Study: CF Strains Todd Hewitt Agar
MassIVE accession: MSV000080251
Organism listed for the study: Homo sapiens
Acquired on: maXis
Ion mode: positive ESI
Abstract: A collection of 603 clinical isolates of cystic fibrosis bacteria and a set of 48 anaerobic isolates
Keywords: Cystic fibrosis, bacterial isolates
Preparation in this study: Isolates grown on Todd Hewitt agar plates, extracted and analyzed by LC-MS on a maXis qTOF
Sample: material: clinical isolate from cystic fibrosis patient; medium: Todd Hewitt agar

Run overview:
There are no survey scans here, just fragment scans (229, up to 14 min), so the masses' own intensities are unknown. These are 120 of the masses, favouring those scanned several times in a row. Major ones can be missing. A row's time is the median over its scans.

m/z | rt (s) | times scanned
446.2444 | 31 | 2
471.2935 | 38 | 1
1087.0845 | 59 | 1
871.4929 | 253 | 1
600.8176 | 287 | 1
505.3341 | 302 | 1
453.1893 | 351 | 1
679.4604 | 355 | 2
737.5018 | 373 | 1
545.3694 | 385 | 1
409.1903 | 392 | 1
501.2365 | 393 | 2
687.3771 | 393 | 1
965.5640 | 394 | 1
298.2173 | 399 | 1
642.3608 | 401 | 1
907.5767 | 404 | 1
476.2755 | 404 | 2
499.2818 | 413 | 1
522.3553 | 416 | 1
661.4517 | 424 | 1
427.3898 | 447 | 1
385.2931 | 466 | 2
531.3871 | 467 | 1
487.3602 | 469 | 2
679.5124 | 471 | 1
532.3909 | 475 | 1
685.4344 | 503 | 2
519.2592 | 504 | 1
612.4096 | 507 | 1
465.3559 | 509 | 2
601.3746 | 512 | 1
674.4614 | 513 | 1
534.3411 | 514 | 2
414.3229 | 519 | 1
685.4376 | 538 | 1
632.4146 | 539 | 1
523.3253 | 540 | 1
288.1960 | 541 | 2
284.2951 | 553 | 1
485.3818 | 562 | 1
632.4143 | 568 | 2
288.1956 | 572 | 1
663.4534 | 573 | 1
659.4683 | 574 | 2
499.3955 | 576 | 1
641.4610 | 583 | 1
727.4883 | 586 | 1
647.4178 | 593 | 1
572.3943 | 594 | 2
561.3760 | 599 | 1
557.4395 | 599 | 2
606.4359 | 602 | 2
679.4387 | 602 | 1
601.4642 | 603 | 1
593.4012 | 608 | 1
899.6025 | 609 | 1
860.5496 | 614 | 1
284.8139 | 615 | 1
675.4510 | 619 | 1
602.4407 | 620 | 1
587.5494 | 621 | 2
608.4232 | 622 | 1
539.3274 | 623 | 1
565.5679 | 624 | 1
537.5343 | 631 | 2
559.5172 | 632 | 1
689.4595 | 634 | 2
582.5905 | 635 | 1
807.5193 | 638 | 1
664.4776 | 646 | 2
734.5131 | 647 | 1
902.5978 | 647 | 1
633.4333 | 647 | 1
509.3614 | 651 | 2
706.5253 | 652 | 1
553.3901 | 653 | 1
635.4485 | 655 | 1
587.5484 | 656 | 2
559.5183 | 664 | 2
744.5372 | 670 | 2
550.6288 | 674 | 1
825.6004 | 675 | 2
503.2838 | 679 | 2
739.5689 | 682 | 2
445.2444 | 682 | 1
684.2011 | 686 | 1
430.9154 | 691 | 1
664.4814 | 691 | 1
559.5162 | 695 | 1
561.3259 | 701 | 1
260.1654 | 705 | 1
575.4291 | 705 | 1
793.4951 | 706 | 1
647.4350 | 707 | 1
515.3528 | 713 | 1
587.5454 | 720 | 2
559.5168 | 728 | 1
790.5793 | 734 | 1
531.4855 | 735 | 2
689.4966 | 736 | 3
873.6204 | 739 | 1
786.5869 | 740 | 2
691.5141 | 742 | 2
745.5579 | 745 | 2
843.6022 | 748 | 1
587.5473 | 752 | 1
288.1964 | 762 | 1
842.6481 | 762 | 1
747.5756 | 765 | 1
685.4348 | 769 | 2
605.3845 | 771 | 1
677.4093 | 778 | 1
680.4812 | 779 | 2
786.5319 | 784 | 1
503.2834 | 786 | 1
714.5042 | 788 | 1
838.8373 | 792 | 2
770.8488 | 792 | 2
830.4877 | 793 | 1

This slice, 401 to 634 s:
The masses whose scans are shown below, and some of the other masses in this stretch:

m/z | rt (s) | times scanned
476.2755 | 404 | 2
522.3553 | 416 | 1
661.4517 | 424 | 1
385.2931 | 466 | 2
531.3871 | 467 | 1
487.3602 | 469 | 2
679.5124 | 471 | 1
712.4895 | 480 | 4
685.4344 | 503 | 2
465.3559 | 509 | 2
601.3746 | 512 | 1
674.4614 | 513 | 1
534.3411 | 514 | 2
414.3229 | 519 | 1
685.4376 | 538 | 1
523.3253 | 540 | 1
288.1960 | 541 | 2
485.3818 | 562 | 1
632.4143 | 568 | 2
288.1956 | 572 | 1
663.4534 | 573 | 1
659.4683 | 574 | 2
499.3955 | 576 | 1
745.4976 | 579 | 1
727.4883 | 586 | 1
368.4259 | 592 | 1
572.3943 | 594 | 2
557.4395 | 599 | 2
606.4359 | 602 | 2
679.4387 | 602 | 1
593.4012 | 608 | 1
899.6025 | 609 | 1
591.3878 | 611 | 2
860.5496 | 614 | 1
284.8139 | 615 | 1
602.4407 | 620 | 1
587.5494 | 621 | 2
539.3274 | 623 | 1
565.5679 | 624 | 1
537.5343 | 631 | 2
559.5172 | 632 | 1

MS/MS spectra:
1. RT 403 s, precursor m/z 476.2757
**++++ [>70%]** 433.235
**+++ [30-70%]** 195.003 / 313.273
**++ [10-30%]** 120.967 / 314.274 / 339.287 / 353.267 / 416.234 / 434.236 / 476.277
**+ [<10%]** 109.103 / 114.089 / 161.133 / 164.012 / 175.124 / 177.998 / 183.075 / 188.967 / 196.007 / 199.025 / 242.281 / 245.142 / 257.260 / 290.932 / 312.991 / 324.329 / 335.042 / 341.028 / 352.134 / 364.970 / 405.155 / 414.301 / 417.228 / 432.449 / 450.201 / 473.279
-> Composition C21H44NNaO7P+; not identified further.

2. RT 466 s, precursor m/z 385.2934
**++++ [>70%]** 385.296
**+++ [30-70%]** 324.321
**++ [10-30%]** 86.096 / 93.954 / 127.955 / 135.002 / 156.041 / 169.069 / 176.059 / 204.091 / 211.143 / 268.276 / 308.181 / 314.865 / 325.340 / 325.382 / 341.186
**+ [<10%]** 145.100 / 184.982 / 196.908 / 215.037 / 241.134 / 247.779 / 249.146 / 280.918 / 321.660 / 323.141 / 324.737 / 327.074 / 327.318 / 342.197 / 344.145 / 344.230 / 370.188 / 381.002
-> Fragments with one fitting formula: 145.100 C11H13+, 86.096 C5H12N+.

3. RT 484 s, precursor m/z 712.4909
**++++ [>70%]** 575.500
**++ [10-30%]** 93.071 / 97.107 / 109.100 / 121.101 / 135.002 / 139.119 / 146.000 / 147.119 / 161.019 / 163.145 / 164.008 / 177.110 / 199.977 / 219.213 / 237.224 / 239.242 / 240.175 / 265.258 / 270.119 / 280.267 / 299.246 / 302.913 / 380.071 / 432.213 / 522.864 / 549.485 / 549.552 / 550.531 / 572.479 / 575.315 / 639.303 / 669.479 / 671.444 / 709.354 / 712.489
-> Ion formula probably C39H71NO8P+.

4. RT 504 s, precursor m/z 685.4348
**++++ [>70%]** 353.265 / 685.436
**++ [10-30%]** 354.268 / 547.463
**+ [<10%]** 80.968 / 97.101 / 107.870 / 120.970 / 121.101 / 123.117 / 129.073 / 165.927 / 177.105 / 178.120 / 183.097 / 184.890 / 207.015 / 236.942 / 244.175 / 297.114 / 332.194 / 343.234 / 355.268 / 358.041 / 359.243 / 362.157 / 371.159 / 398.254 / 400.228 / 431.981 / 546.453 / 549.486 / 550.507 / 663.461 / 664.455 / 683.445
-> Ion formula probably C42H63NaO4P+. Another ion of the same compound would help confirm this.

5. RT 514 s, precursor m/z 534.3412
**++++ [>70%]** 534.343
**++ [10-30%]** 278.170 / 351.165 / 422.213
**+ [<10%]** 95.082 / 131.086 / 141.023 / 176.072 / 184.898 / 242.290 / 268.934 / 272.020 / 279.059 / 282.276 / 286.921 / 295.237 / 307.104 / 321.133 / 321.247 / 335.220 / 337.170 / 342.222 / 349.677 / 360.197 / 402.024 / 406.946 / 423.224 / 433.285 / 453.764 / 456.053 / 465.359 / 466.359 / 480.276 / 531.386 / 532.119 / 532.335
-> Fragments with one fitting formula: 131.086 C10H11+.

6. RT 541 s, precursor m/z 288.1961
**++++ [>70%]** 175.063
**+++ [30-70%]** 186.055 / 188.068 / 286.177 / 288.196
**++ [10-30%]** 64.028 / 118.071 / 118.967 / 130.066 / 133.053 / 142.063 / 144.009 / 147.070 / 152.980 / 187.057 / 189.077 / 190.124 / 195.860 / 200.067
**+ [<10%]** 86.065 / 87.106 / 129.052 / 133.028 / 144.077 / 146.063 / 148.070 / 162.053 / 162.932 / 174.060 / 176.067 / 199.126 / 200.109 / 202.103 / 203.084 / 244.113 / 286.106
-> Composition C18H26NO2+; not identified further.

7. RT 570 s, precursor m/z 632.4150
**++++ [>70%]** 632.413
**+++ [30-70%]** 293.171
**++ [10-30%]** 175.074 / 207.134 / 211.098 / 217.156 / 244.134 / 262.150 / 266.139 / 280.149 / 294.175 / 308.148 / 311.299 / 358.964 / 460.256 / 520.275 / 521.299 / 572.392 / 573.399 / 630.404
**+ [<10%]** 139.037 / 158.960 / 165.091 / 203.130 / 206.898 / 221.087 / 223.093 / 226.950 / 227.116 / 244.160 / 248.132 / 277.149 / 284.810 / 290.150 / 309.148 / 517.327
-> Precursor loses C2H4O2 to 572.392.

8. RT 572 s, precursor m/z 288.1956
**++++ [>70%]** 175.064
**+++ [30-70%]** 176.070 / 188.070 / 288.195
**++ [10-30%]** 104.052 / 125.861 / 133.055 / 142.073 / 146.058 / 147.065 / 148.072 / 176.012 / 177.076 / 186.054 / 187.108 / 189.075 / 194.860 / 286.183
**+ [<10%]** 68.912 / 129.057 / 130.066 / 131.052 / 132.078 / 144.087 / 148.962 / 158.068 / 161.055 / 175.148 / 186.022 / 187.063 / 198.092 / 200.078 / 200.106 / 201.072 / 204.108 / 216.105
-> Composition C18H26NO2+; not identified further.

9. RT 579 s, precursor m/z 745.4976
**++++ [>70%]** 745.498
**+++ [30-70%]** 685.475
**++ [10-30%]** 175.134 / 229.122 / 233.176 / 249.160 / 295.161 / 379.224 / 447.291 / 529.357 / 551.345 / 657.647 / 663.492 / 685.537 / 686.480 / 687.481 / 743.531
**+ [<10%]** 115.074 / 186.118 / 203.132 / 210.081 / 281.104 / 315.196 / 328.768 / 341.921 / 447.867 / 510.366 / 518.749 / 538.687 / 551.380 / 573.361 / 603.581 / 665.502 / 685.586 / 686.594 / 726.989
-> Ion formula probably C38H75NaO10P+.
Peak assignments:
  m/z 115.074 C6H11O2+
  m/z 229.122 C15H17O2+
  m/z 233.176 C12H25O4+
  m/z 315.196 C20H27O3+
  m/z 529.357 C27H55NaO6P+
  m/z 685.475 C36H71NaO8P+ (loss of C2H4O2)
  m/z 745.498 C38H75NaO10P+ (precursor)

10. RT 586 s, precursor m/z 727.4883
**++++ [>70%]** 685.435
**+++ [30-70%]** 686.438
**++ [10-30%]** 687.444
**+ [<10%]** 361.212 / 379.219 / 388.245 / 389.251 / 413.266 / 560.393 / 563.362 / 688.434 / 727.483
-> Ion formula probably C38H73NaO9P+. Another ion of the same compound would help confirm this.
Peak assignments:
  m/z 685.435 C35H67NaO9P+ (loss of C3H6)
  m/z 727.483 C38H73NaO9P+ (precursor)

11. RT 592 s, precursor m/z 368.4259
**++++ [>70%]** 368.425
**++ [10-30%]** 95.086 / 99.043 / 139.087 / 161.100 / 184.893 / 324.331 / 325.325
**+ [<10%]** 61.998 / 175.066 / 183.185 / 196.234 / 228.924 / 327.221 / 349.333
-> Ion formula probably C25H54N+. This scan alone may not settle the call.

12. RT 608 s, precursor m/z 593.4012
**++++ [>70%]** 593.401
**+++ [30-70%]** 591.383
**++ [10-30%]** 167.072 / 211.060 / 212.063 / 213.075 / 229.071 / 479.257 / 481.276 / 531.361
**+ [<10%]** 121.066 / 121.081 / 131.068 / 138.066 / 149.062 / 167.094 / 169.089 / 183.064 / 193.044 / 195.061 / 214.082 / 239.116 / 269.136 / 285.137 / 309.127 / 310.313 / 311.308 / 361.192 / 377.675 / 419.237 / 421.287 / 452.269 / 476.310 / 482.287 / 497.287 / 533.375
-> Ion formula probably C32H58NaO8+. This scan alone may not settle the call.

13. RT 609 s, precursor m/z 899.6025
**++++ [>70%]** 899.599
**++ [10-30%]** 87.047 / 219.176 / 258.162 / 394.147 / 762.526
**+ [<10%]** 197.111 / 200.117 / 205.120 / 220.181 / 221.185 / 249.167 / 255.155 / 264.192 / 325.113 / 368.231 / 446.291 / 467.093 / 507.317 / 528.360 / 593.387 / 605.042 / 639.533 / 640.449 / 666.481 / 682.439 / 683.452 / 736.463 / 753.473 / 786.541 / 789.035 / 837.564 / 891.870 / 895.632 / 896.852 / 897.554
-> Ion formula probably C56H83O9+. Another ion of the same compound would help confirm this.

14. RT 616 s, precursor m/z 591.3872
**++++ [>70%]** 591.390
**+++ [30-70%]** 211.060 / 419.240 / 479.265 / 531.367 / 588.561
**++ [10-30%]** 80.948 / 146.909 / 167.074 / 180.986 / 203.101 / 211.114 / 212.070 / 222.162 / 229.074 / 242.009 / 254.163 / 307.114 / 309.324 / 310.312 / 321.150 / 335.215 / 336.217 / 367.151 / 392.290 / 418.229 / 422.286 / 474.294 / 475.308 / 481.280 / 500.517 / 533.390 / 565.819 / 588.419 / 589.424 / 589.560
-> Precursor loses C2H4O2 to 531.367.

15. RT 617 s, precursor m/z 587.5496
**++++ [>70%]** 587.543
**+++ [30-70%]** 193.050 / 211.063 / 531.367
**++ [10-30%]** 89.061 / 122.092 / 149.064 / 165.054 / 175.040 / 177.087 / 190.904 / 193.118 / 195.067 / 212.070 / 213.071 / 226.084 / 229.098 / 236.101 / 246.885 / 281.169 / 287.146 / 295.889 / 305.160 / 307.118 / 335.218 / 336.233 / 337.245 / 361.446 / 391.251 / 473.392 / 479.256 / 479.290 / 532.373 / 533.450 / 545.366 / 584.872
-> Ion formula probably C36H72N2NaO2+. Another ion of the same compound would help confirm this.

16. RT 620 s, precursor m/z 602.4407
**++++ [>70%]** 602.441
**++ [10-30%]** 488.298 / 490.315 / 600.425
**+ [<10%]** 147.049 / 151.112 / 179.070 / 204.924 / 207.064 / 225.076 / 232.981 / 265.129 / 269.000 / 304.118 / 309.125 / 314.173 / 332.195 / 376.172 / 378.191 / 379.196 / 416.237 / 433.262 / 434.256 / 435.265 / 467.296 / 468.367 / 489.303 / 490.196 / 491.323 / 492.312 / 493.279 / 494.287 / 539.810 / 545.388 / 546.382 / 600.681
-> Ion formula probably C34H61NNaO6+. This scan alone may not settle the call.
Peak assignments:
  m/z 151.112 C10H15O+
  m/z 179.070 C10H11O3+
  m/z 225.076 C11H13O5+
  m/z 376.172 C18H27NNaO6+
  m/z 416.237 C22H35NNaO5+
  m/z 488.298 C26H43NNaO6+
  m/z 490.315 C26H45NNaO6+
  m/z 602.441 C34H61NNaO6+ (precursor)

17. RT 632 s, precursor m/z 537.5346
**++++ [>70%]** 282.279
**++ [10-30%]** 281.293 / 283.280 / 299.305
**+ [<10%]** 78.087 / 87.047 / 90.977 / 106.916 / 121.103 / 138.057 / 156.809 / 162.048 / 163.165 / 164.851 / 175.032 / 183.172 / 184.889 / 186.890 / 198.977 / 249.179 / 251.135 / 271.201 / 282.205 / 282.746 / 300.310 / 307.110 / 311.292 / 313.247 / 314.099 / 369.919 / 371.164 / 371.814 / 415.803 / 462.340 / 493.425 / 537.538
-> Ion C34H69N2O2+, likely [M+H]+ of C34H68N2O2; structure open. Class: Fatty Acyls.
Structure candidates for C34H68N2O2 [M+H]+, most likely first:
  N-[2-(hexadecanoylamino)ethyl]hexadecanamide, CCCCCCCCCCCCCCCC(=O)NCCNC(=O)CCCCCCCCCCCCCCC (28%)
  2-hexyl-N-[2-(2-hexyldecanoylamino)ethyl]decanamide, CCCCCCCCC(CCCCCC)C(=O)NCCNC(=O)C(CCCCCC)CCCCCCCC (4%)
  other (68%)
Peak assignments:
  m/z 281.293 C18H37N2+
  m/z 282.279 C18H36NO+
  m/z 299.305 C18H39N2O+
  m/z 311.292 C20H39O2+
  m/z 537.538 C34H69N2O2+ (precursor)

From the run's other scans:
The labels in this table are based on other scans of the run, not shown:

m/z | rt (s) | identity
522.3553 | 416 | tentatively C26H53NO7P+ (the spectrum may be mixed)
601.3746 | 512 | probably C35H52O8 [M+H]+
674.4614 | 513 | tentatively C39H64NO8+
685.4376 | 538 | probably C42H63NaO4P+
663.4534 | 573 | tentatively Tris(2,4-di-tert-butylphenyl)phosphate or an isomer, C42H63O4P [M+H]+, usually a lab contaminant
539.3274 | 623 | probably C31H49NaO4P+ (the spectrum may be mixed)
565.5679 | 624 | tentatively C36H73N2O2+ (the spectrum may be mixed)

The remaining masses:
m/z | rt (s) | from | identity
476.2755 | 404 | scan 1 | probably C21H44NNaO7P+
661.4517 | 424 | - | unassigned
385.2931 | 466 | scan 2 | unassigned
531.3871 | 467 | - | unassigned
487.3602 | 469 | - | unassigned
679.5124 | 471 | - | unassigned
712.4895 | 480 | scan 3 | tentatively C39H71NO8P+
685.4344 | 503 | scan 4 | tentatively C42H63NaO4P+
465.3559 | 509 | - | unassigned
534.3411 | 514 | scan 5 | unassigned
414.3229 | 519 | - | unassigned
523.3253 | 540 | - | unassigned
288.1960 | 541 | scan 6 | probably C18H26NO2+
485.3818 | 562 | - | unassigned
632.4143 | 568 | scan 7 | unassigned
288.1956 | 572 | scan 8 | probably C18H26NO2+
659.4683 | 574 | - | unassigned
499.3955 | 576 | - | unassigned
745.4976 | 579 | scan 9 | tentatively C38H75NaO10P+
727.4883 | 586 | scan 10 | tentatively C38H73NaO9P+
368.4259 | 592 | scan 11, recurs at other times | tentatively C25H54N+ (perhaps background, or a peak's tail)
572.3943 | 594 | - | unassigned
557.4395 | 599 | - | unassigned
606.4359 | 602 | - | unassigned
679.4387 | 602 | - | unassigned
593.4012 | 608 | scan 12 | tentatively C32H58NaO8+
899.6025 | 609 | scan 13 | tentatively C56H83O9+
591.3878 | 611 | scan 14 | unassigned
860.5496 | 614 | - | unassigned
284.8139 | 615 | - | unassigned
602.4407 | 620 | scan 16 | tentatively C34H61NNaO6+
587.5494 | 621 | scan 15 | tentatively C36H72N2NaO2+
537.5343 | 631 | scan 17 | probably C34H68N2O2 [M+H]+
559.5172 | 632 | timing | probably [M+Na]+ of the molecule that gives 537.5343 (C34H68N2O2)

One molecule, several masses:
- At 631 s, 2 masses probably come from one molecule, C34H68N2O2: 537.5343 [M+H]+ and 559.5172 [M+Na]+.